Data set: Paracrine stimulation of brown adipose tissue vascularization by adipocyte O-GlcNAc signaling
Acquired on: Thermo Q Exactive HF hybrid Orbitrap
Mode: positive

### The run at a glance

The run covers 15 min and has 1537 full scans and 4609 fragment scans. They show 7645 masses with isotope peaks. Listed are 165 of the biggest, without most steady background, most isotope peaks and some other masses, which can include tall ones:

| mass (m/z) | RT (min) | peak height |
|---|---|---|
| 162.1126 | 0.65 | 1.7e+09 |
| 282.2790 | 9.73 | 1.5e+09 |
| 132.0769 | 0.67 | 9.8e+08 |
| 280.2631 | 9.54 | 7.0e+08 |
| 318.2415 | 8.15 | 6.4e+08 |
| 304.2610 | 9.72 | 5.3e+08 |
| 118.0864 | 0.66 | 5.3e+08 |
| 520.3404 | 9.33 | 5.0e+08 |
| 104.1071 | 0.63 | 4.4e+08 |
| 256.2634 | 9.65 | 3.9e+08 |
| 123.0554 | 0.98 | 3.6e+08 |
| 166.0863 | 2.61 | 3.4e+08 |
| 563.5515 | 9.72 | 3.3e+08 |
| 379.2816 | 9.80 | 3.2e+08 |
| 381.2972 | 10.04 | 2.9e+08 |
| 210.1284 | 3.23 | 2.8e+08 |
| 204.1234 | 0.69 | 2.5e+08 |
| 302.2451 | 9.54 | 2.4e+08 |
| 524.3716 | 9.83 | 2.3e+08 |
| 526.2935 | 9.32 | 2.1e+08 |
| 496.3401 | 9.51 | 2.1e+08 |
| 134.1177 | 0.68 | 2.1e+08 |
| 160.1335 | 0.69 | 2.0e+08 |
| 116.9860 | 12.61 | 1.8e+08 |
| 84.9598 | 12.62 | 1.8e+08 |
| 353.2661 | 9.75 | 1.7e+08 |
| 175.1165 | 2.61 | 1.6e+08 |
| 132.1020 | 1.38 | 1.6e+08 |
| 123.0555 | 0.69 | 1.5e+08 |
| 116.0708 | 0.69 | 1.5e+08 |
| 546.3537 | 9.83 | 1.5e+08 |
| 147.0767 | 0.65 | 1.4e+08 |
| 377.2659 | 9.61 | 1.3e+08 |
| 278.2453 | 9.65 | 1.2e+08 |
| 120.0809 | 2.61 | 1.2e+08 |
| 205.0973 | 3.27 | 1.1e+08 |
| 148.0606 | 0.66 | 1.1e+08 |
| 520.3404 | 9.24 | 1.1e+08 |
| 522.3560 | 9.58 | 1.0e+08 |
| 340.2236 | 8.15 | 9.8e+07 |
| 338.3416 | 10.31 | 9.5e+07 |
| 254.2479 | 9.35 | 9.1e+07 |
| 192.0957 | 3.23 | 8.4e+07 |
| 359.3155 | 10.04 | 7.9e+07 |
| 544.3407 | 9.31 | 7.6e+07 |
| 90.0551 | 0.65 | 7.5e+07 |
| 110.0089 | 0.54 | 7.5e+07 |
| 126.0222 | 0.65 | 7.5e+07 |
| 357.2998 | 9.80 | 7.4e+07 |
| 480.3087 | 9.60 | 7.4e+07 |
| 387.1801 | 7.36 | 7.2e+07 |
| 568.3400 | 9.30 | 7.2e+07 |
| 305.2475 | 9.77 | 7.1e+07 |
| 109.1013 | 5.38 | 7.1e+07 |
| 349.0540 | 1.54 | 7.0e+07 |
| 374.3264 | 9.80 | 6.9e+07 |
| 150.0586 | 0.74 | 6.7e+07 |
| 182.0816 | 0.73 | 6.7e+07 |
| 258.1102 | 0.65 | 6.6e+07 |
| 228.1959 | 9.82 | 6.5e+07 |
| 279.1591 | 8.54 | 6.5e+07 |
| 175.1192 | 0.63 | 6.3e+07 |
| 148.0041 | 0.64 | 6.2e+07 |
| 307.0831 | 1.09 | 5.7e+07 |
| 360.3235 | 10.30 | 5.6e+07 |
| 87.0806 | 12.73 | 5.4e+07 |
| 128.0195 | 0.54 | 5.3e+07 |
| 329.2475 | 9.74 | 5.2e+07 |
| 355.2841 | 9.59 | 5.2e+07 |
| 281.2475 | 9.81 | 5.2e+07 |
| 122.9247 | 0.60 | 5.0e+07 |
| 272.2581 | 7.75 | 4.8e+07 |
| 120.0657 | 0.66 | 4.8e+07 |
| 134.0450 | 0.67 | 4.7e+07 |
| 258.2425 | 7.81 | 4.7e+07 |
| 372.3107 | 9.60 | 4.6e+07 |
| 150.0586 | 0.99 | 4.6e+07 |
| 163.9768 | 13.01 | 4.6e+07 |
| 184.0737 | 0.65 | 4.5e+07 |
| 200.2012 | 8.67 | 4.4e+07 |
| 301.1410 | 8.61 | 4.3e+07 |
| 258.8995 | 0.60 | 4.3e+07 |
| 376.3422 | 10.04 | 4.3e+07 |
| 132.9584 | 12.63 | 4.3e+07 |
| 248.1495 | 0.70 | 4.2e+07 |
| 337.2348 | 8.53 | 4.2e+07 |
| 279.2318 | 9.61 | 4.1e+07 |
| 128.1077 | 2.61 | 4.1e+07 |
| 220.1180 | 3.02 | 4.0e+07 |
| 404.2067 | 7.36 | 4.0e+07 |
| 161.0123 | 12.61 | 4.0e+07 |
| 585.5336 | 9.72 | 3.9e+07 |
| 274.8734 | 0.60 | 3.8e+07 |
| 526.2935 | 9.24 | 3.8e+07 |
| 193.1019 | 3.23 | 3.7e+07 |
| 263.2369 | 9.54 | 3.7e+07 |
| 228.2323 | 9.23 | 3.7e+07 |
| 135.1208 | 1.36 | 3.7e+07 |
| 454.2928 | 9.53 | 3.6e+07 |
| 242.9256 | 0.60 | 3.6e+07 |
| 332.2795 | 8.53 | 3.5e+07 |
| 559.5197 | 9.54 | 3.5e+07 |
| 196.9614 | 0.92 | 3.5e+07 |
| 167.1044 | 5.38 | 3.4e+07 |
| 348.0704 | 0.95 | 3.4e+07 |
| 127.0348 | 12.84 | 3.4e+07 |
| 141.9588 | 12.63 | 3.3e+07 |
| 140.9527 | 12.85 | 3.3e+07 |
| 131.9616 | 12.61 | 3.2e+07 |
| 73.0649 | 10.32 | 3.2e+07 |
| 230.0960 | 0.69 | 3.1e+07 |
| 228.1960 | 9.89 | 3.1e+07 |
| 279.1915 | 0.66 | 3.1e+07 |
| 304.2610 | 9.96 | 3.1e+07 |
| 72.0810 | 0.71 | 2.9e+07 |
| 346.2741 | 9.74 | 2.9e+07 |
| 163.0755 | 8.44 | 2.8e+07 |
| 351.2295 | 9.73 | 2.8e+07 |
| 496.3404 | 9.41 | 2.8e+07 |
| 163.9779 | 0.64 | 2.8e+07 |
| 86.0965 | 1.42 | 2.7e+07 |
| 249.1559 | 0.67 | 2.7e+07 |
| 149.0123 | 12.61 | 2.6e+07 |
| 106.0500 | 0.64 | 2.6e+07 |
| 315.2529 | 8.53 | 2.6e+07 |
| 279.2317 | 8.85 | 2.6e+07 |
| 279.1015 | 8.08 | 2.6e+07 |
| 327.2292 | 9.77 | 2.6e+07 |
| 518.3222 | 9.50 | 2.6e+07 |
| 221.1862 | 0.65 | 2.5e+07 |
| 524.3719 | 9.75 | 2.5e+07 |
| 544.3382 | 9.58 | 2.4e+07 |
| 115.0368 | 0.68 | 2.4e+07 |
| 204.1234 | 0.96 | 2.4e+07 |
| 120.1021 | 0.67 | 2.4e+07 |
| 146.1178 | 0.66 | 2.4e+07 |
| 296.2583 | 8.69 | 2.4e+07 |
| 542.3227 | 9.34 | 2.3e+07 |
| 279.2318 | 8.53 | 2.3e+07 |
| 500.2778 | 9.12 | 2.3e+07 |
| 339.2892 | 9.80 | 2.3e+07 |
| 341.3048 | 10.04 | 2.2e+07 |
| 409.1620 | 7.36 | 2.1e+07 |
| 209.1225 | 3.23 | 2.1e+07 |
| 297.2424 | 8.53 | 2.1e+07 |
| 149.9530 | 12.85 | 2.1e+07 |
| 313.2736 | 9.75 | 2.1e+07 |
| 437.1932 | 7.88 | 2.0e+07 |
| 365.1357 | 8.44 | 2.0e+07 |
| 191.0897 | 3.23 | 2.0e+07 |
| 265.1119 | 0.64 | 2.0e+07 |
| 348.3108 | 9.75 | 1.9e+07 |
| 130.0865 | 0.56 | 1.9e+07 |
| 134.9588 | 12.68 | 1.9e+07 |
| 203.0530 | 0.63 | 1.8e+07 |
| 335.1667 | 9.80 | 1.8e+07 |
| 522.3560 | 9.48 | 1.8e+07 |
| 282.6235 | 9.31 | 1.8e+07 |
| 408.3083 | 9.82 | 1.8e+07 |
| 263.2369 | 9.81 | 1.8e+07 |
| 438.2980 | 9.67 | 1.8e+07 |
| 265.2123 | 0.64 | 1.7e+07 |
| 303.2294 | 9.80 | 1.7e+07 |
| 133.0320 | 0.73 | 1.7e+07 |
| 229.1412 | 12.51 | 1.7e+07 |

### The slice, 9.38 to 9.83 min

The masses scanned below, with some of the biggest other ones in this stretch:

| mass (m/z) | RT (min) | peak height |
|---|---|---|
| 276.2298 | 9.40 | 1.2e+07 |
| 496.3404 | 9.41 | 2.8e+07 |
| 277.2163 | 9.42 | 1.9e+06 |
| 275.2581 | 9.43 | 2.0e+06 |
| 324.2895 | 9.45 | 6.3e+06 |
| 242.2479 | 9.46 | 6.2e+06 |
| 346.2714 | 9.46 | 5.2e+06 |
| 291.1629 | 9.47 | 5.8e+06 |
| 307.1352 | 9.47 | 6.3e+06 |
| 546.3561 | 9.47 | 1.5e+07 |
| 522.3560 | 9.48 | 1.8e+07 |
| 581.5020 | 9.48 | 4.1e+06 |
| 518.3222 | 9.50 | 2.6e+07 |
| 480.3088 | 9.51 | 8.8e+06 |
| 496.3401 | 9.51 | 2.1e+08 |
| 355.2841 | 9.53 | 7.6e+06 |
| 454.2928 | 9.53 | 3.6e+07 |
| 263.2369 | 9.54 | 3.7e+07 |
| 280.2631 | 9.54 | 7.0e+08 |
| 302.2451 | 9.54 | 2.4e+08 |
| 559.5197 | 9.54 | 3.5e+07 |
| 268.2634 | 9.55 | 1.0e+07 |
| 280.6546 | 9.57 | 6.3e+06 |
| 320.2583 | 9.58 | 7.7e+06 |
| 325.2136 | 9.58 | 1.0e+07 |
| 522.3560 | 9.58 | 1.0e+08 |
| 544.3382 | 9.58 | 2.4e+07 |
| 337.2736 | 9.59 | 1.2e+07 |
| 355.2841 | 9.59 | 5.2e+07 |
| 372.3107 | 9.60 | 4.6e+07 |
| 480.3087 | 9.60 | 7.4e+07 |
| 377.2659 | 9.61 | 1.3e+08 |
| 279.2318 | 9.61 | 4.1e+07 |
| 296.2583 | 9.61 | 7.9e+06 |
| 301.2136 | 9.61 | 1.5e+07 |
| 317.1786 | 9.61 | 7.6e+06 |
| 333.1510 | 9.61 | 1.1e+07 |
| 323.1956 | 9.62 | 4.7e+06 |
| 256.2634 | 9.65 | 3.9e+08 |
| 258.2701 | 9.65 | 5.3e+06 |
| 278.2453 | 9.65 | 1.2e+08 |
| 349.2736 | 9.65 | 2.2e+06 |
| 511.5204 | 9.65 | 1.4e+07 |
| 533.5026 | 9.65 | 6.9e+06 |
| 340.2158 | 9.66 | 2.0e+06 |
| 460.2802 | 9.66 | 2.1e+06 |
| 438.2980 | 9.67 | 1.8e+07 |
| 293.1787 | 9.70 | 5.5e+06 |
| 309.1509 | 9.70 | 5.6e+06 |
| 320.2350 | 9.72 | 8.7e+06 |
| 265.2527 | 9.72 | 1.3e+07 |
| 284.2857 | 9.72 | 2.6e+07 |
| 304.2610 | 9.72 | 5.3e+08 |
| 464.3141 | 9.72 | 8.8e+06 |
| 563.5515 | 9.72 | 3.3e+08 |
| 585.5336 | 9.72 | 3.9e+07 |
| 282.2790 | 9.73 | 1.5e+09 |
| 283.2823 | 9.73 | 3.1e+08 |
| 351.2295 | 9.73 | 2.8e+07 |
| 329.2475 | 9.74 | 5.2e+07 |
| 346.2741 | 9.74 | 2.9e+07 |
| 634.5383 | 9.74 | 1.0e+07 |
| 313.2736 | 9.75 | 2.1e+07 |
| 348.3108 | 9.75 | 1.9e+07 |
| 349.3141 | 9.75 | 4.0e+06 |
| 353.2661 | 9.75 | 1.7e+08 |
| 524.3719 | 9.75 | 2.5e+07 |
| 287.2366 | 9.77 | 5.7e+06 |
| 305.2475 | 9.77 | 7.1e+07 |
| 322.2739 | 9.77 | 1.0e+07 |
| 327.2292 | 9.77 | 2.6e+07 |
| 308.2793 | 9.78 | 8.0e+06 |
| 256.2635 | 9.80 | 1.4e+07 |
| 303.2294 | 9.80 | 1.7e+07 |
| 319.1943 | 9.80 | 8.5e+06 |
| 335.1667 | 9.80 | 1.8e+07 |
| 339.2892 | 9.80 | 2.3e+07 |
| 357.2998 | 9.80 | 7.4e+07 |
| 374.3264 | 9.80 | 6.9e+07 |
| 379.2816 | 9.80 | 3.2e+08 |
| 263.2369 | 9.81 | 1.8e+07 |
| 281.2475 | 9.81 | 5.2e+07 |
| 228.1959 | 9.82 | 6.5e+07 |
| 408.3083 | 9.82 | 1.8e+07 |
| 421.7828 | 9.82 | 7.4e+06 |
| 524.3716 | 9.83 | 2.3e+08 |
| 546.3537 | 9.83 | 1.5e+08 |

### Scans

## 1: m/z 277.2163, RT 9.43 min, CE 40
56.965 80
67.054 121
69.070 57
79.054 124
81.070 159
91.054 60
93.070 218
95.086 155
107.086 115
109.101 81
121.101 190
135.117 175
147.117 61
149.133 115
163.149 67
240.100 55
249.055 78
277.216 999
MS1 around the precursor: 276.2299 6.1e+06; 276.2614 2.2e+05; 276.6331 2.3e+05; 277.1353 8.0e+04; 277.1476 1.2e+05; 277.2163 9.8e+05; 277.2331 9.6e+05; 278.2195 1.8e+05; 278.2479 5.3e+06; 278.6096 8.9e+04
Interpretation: Precursor ion composition C18H29O2+; no structure assigned.

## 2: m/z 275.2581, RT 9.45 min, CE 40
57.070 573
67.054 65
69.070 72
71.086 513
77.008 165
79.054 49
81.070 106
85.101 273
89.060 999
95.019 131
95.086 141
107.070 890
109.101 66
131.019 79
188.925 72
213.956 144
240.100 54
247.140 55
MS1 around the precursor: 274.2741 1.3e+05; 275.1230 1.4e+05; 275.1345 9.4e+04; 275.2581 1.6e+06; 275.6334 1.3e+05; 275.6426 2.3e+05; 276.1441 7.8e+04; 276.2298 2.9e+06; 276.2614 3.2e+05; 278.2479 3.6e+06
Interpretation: [M+H]+ of C16H34O3; probably 2-(2-dodecoxyethoxy)ethanol, CCCCCCCCCCCCOCCOCCO or a near isomer. (p = 0.73) Class: Organooxygen compounds.

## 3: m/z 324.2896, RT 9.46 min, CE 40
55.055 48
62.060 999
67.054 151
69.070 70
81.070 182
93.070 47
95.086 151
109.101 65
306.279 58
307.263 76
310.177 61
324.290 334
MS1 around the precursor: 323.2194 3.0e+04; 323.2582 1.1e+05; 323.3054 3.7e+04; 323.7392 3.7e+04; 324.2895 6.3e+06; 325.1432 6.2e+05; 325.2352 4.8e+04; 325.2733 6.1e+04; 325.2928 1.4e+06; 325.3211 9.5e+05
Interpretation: Peaks explained: 307.263 C20H35O2+, 95.086 C7H11+, 81.070 C6H9+, 69.070 C5H9+, 67.054 C5H7+, 62.060 C2H8NO+. Lipid NAE 18:2 (C20H37NO2, [M+H]+); chains and positions are not fixed. (p = 0.99)

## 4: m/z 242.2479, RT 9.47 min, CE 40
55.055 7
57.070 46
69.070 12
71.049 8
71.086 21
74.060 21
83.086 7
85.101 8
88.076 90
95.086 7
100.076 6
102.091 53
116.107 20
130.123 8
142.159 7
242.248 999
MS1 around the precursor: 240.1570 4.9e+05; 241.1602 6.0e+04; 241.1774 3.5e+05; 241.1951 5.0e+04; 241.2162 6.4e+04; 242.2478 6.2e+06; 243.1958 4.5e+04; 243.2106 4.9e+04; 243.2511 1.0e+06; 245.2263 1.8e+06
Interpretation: [M+H]+ of C15H31NO; a weak lead is Pentadecanamide, CCCCCCCCCCCCCCC(N)=O or something close to it. (p = 0.53). Class: Fatty Acyls.
Ranked candidates for C15H31NO [M+H]+: Pentadecanamide, CCCCCCCCCCCCCCC(N)=O, p=0.29; none of these, p=0.71

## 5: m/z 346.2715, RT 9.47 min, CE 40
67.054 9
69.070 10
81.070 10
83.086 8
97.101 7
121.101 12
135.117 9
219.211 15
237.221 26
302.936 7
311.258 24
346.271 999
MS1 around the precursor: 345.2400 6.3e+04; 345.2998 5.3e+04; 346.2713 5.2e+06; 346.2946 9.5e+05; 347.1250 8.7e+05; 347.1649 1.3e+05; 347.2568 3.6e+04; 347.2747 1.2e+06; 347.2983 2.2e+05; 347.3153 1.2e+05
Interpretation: Comes out with scan 3, and the two masses fit one molecule, C20H37NO2, as [M+H]+ there and [M+Na]+ here. Lipid NAE 18:2 (C20H37NO2, [M+Na]+); chains and positions are not fixed. This ion alone may not settle the call. (p = 0.92)

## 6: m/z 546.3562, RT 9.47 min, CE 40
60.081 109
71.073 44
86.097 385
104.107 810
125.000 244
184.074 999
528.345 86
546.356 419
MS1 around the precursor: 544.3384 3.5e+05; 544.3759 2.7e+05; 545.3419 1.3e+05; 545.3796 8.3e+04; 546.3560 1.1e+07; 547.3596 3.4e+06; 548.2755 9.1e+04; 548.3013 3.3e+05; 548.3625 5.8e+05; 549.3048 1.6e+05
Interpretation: LPC 20:3, C28H52NO7P, [M+H]+; lysophosphatidylcholine by its class-specific fragments.

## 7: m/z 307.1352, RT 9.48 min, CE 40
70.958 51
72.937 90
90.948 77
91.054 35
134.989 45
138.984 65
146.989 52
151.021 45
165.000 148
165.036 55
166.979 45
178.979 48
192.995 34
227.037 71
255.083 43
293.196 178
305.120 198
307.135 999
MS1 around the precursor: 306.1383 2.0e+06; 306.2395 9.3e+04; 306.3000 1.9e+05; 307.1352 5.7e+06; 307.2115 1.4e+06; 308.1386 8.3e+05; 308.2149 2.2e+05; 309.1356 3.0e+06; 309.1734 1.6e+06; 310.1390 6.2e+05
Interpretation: No confident match or formula.

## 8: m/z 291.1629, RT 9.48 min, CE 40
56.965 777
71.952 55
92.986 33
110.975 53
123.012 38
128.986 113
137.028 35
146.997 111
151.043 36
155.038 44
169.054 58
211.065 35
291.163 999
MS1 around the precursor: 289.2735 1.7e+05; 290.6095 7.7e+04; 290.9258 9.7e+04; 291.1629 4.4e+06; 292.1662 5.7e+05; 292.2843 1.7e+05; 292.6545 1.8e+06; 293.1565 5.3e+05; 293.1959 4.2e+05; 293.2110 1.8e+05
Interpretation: Likely calcium adduct ion: CaC16H27O2+. (p = 0.74)

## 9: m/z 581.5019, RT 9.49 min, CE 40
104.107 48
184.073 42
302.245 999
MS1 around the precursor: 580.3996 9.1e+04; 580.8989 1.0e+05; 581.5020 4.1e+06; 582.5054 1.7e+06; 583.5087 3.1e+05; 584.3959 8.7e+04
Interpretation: Composition C36H66N2NaO2+; not identified further. (p = 0.93)

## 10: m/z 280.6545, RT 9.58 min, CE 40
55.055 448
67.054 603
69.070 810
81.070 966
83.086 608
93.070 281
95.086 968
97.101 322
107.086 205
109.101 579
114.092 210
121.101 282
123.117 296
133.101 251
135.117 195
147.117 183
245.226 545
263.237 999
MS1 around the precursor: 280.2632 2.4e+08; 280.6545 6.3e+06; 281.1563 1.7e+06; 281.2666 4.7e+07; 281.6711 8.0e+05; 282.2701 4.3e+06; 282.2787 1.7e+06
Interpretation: Likely multiply charged ion. This ion alone may not settle the call. (p = 0.90) The spectrum may be mixed.

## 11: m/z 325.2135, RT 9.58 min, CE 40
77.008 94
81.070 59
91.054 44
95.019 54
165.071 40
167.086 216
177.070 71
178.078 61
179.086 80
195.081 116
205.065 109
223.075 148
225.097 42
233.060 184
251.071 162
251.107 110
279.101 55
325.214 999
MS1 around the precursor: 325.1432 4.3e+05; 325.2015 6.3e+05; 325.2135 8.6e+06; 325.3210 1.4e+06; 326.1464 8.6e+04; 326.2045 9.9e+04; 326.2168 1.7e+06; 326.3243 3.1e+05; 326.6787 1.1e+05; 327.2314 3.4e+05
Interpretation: Composition C20H30NaO2+; not identified further. This ion alone may not settle the call.

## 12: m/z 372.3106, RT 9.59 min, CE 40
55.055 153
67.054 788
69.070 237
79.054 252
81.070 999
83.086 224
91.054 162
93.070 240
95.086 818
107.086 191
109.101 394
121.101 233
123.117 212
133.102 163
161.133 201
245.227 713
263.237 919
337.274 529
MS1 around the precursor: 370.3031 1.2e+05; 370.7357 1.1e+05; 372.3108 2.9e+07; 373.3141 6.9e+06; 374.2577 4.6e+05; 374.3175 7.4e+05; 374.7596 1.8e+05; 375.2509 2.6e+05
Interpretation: Fragments: 263.237 C18H31O+, 95.086 C7H11+, 81.070 C6H9+. Lipid MG 18:2 (C21H38O4, [M+NH4]+), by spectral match.

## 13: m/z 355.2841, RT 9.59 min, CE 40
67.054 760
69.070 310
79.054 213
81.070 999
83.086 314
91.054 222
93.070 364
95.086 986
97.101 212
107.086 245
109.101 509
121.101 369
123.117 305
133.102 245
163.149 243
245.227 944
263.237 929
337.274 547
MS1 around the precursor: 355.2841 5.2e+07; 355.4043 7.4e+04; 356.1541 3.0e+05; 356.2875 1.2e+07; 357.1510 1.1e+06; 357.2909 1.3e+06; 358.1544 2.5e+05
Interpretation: Comes out with scan 12, and the two masses fit one molecule, C21H38O4, as [M+NH4]+ there and [M+H]+ here. The ion is then C21H39O4+.

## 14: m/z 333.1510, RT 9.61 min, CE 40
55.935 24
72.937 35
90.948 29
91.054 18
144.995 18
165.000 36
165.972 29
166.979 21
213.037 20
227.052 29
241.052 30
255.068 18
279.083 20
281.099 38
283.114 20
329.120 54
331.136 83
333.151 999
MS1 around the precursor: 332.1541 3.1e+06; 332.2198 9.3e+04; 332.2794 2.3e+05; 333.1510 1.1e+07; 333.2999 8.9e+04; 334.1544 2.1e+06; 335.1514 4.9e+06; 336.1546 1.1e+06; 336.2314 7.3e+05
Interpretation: No confident match or formula.

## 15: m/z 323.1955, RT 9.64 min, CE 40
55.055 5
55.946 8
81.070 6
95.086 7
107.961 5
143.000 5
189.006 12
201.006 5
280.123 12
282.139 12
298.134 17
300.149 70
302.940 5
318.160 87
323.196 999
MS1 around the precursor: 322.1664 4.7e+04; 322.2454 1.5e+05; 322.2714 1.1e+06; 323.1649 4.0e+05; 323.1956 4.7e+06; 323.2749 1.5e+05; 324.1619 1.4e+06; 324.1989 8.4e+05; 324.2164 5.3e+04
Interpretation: No confident match or formula.

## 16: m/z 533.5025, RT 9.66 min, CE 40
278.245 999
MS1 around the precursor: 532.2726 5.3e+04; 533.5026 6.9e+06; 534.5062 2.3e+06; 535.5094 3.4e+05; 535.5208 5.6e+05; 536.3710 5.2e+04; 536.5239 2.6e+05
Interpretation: Composition C32H66N2NaO2+; not identified further. This ion alone may not settle the call. (p = 0.98)

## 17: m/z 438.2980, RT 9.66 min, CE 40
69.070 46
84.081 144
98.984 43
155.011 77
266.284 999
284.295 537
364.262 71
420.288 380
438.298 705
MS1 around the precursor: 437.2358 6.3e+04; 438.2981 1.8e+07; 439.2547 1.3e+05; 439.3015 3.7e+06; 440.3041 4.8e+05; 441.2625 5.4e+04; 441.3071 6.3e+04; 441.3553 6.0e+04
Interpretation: Fragment formulas: 420.288 C21H43NO5P+, 364.262 C18H39NO4P+, 284.295 C18H38NO+, 266.284 C18H36N+, 155.011 C3H8O5P+, 84.081 C5H10N+. [M+H]+ of LPE O-16:1, C21H44NO6P; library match, given at the level the spectrum supports.

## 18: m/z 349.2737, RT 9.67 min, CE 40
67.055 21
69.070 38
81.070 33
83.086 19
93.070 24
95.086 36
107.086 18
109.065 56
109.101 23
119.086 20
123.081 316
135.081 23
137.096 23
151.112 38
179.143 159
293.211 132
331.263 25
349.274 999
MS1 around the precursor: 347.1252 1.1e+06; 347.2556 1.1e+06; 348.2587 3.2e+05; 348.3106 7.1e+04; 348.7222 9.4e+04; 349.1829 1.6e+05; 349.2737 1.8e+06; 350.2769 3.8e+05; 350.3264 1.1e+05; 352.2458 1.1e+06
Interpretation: [M+H]+ of C22H36O3; a weak lead is 12,15-Epoxy-13,14-dimethyleicosa-10,12,14-trienoic acid, CCCCCc1oc(C=CCCCCCCCCC(=O)O)c(C)c1C or something close to it. (p = 0.53)

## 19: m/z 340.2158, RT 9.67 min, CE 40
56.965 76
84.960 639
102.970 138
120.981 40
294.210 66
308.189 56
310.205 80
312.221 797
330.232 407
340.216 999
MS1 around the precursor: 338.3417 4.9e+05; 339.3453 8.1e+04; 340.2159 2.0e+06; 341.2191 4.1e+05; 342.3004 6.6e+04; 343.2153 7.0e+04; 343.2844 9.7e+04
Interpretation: Precursor loses CO to 312.221, CH2O to 310.205.

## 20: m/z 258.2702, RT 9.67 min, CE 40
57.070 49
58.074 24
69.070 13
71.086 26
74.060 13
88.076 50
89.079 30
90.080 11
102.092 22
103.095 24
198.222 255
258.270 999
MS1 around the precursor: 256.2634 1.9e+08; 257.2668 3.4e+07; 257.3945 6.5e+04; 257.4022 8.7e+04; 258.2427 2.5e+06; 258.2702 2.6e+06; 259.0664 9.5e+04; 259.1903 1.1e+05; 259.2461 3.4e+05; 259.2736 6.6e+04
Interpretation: Unassigned. The spectrum may be mixed.

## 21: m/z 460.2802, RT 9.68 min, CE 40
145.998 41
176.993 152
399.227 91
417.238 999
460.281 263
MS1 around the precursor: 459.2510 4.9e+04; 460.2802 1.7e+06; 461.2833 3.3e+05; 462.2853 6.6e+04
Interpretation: Elutes with scan 17, and together they fit one molecule, C21H44NO6P, as [M+H]+ there and [M+Na]+ here. Assigned product ions: 417.238 C19H39NaO6P+, 176.993 C3H7NaO5P+. A weak lead: LPE O-16:1, C21H44NO6P, [M+Na]+. (p = 0.54)

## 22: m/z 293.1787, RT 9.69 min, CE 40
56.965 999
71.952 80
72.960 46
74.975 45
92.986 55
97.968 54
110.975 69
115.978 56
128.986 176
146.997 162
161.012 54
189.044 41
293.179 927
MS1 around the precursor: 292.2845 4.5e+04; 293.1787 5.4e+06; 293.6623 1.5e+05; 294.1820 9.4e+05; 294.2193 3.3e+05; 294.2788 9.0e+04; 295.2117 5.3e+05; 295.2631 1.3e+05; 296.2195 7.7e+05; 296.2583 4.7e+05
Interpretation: Likely calcium adduct ion: CaC16H29O2+. (p = 0.84)

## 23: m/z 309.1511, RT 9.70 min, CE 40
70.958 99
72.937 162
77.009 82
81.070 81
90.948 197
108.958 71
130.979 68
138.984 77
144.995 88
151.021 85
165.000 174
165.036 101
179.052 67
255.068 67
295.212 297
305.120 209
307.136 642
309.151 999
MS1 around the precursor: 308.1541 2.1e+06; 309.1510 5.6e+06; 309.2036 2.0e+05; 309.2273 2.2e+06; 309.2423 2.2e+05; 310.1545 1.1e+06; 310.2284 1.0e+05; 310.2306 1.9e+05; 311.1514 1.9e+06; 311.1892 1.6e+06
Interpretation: Not annotated.

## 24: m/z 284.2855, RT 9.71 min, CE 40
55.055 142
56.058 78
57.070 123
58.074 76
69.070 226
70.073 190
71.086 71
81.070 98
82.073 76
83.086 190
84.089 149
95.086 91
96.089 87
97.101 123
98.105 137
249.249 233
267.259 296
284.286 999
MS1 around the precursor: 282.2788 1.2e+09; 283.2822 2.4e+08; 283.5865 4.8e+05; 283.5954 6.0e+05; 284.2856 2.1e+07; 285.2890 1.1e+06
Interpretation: Precursor loses NH3 to 267.259, H2O + NH3 to 249.249.

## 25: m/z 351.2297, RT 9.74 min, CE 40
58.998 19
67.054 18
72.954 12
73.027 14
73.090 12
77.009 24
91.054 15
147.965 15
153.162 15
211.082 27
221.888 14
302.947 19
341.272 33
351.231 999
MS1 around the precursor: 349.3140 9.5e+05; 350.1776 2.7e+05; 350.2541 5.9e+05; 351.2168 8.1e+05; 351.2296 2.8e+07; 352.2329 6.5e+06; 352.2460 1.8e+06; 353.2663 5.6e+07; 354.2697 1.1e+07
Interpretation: Composition C22H32NaO2+; not identified further. This ion alone may not settle the call.

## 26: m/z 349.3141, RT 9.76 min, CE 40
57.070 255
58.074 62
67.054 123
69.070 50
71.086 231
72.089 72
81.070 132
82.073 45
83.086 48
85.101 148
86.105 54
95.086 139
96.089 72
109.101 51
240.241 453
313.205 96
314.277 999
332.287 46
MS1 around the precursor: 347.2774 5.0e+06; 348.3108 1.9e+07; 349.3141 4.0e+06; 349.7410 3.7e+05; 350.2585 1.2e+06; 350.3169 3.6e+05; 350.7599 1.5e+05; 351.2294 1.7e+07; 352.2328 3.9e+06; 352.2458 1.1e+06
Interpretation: Composition C19H42NO4+; not identified further. What was isolated is the M+1 isotope of that ion.

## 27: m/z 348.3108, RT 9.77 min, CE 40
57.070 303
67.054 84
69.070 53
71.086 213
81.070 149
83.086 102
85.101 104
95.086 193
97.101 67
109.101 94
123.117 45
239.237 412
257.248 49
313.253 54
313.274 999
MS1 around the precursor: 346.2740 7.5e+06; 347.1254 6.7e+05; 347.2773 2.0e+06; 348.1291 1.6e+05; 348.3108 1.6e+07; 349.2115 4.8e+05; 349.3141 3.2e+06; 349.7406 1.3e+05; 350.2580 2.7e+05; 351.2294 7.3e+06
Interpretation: Fragments: 313.274 C19H37O3+, 239.237 C16H31O+, 95.086 C7H11+, 85.101 C6H13+, 81.070 C6H9+, 71.086 C5H11+. Tentative: MG 16:0 (C19H38O4, [M+NH4]+).

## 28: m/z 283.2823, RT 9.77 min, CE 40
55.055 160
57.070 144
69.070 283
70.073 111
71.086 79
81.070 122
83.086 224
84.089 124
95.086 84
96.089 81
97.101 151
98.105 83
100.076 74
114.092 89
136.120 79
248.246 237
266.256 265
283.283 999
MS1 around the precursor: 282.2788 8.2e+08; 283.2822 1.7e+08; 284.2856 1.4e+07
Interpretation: Precursor loses NH3 to 266.256, H2O + NH3 to 248.246.

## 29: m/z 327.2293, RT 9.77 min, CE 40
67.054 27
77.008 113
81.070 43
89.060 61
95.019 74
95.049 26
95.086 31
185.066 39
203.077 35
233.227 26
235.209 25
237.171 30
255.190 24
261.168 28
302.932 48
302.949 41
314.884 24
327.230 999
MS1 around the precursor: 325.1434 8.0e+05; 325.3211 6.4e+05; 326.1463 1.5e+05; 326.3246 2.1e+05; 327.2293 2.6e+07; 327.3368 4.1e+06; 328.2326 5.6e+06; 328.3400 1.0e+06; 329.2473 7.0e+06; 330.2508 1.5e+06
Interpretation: Composition C20H32NaO2+; not identified further. This ion alone may not settle the call.

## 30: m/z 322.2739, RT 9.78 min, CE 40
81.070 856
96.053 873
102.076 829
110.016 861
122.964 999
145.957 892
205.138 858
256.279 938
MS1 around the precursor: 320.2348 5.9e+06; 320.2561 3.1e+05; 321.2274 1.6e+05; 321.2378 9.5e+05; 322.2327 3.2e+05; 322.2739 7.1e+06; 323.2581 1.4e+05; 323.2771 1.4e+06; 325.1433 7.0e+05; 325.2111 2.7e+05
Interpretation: Comes out with scan 29, and the two masses fit one molecule, C20H32O2, as [M+Na]+ there and [M+NH4]+ here. So this ion is probably C20H36NO2+.

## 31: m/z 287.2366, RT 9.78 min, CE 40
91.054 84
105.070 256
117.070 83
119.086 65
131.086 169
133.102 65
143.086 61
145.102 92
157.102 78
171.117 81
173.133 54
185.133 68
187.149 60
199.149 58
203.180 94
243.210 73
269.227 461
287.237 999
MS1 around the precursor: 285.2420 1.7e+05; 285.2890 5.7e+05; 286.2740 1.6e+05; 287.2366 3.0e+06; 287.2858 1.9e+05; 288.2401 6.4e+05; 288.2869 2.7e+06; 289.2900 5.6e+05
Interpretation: Fragments: 269.227 C20H29+, 203.180 C15H23+, 145.102 C11H13+, 131.086 C10H11+, 105.070 C8H9+, 91.054 C7H7+. C20H31O+; most likely C20H32O2 as [M+H-H2O]+. No structure assigned. (p = 0.86)

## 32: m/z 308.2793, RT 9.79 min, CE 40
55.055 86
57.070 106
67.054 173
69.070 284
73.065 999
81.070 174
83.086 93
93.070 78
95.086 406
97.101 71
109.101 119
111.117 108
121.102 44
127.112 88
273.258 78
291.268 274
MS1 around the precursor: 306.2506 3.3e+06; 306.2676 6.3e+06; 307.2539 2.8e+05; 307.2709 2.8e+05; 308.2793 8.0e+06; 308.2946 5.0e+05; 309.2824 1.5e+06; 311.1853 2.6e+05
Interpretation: No annotation.

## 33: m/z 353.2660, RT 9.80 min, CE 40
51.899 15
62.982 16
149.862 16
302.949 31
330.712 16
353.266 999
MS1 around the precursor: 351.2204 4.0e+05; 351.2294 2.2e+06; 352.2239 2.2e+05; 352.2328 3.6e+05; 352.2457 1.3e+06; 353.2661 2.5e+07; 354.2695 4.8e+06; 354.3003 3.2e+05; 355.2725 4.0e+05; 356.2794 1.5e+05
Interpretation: Comes out with scan 27, and the two masses fit one molecule, C19H38O4, as [M+NH4]+ there and [M+Na]+ here. The ion is then C19H38NaO4+.

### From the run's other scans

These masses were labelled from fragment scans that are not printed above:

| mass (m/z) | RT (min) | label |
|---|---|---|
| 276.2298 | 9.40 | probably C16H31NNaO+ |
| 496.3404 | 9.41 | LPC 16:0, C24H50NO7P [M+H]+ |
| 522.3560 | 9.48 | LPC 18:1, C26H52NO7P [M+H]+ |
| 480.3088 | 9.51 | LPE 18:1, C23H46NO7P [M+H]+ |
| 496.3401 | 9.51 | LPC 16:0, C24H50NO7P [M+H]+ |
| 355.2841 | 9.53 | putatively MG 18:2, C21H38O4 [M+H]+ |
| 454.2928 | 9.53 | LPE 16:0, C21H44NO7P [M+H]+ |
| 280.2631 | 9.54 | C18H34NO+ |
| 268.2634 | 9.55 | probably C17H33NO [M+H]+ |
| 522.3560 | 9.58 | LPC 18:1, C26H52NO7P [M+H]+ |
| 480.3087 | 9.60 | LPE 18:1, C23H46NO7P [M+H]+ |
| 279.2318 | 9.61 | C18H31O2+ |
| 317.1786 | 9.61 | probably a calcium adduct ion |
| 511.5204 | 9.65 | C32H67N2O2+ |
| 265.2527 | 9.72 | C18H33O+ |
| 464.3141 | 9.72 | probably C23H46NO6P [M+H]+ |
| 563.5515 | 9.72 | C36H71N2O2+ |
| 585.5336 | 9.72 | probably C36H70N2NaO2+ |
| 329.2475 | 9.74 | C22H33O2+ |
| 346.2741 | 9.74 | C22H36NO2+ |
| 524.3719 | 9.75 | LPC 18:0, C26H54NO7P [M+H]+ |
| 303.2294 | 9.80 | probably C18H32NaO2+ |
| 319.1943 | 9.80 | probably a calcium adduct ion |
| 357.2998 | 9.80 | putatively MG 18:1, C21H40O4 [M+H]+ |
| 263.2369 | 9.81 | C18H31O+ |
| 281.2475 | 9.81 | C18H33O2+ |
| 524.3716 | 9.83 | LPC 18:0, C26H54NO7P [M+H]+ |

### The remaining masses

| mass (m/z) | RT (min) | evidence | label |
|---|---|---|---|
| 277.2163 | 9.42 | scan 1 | C18H29O2+ |
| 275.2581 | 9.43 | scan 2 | likely 2-(2-dodecoxyethoxy)ethanol or an isomer, C16H34O3 [M+H]+, usually a lab contaminant |
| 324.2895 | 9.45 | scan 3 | NAE 18:2, C20H37NO2 [M+H]+ |
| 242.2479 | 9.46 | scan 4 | tentatively Pentadecanamide or an isomer, C15H31NO [M+H]+ |
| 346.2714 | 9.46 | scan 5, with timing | probably [M+Na]+ of the molecule that gives 324.2895 (NAE 18:2) |
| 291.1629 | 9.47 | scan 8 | probably a calcium adduct ion |
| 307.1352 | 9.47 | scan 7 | unknown |
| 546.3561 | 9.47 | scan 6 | LPC 20:3, C28H52NO7P [M+H]+ |
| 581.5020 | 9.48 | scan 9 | C36H66N2NaO2+ |
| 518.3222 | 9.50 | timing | probably [M+Na]+ of the molecule that gives 496.3401 (LPC 16:0) |
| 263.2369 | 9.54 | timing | probably [M+H-NH3]+ of the molecule that gives 280.2631 (C18H33NO) |
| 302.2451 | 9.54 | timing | probably [M+Na]+ of the molecule that gives 280.2631 (C18H33NO) |
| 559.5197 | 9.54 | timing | probably [2M+H]+ of the molecule that gives 280.2631 (C18H33NO) |
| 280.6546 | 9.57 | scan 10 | probably a multiply charged ion |
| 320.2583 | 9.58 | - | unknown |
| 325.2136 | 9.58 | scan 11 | probably C20H30NaO2+ |
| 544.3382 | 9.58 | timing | probably [M+Na]+ of the molecule that gives 522.3560 (LPC 18:1) |
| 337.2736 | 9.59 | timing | probably [M+H-H2O]+ of the molecule that gives 372.3107 (putatively MG 18:2) |
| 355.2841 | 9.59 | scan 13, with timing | probably [M+H]+ of the molecule that gives 372.3107 (putatively MG 18:2) |
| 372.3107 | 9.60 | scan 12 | putatively MG 18:2, C21H38O4 [M+NH4]+ |
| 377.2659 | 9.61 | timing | probably [M+Na]+ of the molecule that gives 372.3107 (putatively MG 18:2) |
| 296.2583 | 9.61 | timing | probably [M+NH4]+ of the molecule that gives 279.2318 (C18H30O2) |
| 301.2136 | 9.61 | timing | probably [M+Na]+ of the molecule that gives 279.2318 (C18H30O2) |
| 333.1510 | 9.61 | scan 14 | unknown |
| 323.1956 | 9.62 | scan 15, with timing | probably [M+2Na-H]+ of the molecule that gives 279.2318 (C18H30O2) |
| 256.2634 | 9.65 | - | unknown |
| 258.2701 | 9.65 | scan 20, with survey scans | probably an isotope peak of 256.2634 |
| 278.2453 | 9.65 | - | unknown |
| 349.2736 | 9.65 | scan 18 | tentatively 12,15-Epoxy-13,14-dimethyleicosa-10,12,14-trienoic acid or an isomer, C22H36O3 [M+H]+ |
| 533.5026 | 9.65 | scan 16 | probably C32H66N2NaO2+ |
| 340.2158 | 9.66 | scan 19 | unknown |
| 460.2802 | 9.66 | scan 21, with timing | probably [M+Na]+ of the molecule that gives 438.2980 (putatively LPE O-16:1) |
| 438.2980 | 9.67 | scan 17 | putatively LPE O-16:1, C21H44NO6P [M+H]+ |
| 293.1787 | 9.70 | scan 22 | probably a calcium adduct ion |
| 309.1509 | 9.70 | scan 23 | unknown |
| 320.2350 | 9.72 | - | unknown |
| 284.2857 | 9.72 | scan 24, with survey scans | probably an isotope peak of 282.2790 |
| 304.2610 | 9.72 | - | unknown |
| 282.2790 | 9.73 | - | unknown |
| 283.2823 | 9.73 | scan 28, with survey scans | probably an isotope peak of 282.2790 |
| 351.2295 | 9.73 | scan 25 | probably C22H32NaO2+ |
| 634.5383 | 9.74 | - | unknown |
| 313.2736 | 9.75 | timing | probably [M+H-H2O]+ of the molecule that gives 348.3108 (tentatively MG 16:0 or an isomer) |
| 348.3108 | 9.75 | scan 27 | tentatively MG 16:0 or an isomer, C19H38O4 [M+NH4]+ |
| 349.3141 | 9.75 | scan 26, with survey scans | probably an isotope peak of 348.3108 |
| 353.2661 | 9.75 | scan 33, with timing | probably [M+Na]+ of the molecule that gives 348.3108 (tentatively MG 16:0 or an isomer) |
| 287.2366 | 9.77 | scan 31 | probably C20H32O2 [M+H-H2O]+ |
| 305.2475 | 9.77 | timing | probably [M+H]+ of the molecule that gives 327.2292 (C20H32O2) |
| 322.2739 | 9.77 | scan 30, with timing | probably [M+NH4]+ of the molecule that gives 327.2292 (C20H32O2) |
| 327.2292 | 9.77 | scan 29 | probably C20H32NaO2+, which with 305.2475 and 322.2739 fits [M+Na]+ of C20H32O2 |
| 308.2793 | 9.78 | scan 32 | unknown |
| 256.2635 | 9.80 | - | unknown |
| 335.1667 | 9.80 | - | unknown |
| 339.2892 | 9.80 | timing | probably [M+H-H2O]+ of the molecule that gives 357.2998 (putatively MG 18:1) |
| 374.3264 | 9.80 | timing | probably [M+NH4]+ of the molecule that gives 357.2998 (putatively MG 18:1) |
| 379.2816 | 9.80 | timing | probably [M+Na]+ of the molecule that gives 357.2998 (putatively MG 18:1) |
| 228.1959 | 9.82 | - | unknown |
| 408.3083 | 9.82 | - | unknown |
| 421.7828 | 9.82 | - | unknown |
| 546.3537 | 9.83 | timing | probably [M+Na]+ of the molecule that gives 524.3716 (LPC 18:0) |

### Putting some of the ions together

- At 9.45 min, 2 masses probably come from one molecule, NAE 18:2 (C20H37NO2): 324.2895 [M+H]+ and 346.2714 [M+Na]+.
- At 9.51 min, 2 masses probably come from one molecule, LPC 16:0 (C24H50NO7P): 496.3401 [M+H]+ and 518.3222 [M+Na]+.
- At 9.54 min, 4 masses probably come from one molecule, C18H33NO: 280.2631 [M+H]+, 302.2451 [M+Na]+, 559.5197 [2M+H]+ and 263.2369 [M+H-NH3]+.
- At 9.58 min, 2 masses probably come from one molecule, LPC 18:1 (C26H52NO7P): 522.3560 [M+H]+ and 544.3382 [M+Na]+.
- At 9.60 min, 4 masses probably come from one molecule, putatively MG 18:2 (C21H38O4): 372.3107 [M+NH4]+, 355.2841 [M+H]+, 377.2659 [M+Na]+ and 337.2736 [M+H-H2O]+.
- At 9.61 min, 4 masses probably come from one molecule, C18H30O2: 279.2318 [M+H]+, 301.2136 [M+Na]+, 296.2583 [M+NH4]+ and 323.1956 [M+2Na-H]+.
- At 9.67 min, 2 masses probably come from one molecule, putatively LPE O-16:1 (C21H44NO6P): 438.2980 [M+H]+ and 460.2802 [M+Na]+.
- At 9.75 min, 3 masses probably come from one molecule, tentatively MG 16:0 or an isomer (C19H38O4): 348.3108 [M+NH4]+, 353.2661 [M+Na]+ and 313.2736 [M+H-H2O]+.
- At 9.77 min, 3 masses probably come from one molecule, C20H32O2: 327.2292 [M+Na]+, 305.2475 [M+H]+ and 322.2739 [M+NH4]+.
- At 9.80 min, 4 masses probably come from one molecule, putatively MG 18:1 (C21H40O4): 357.2998 [M+H]+, 379.2816 [M+Na]+, 374.3264 [M+NH4]+ and 339.2892 [M+H-H2O]+.
- At 9.83 min, 2 masses probably come from one molecule, LPC 18:0 (C26H54NO7P): 524.3716 [M+H]+ and 546.3537 [M+Na]+.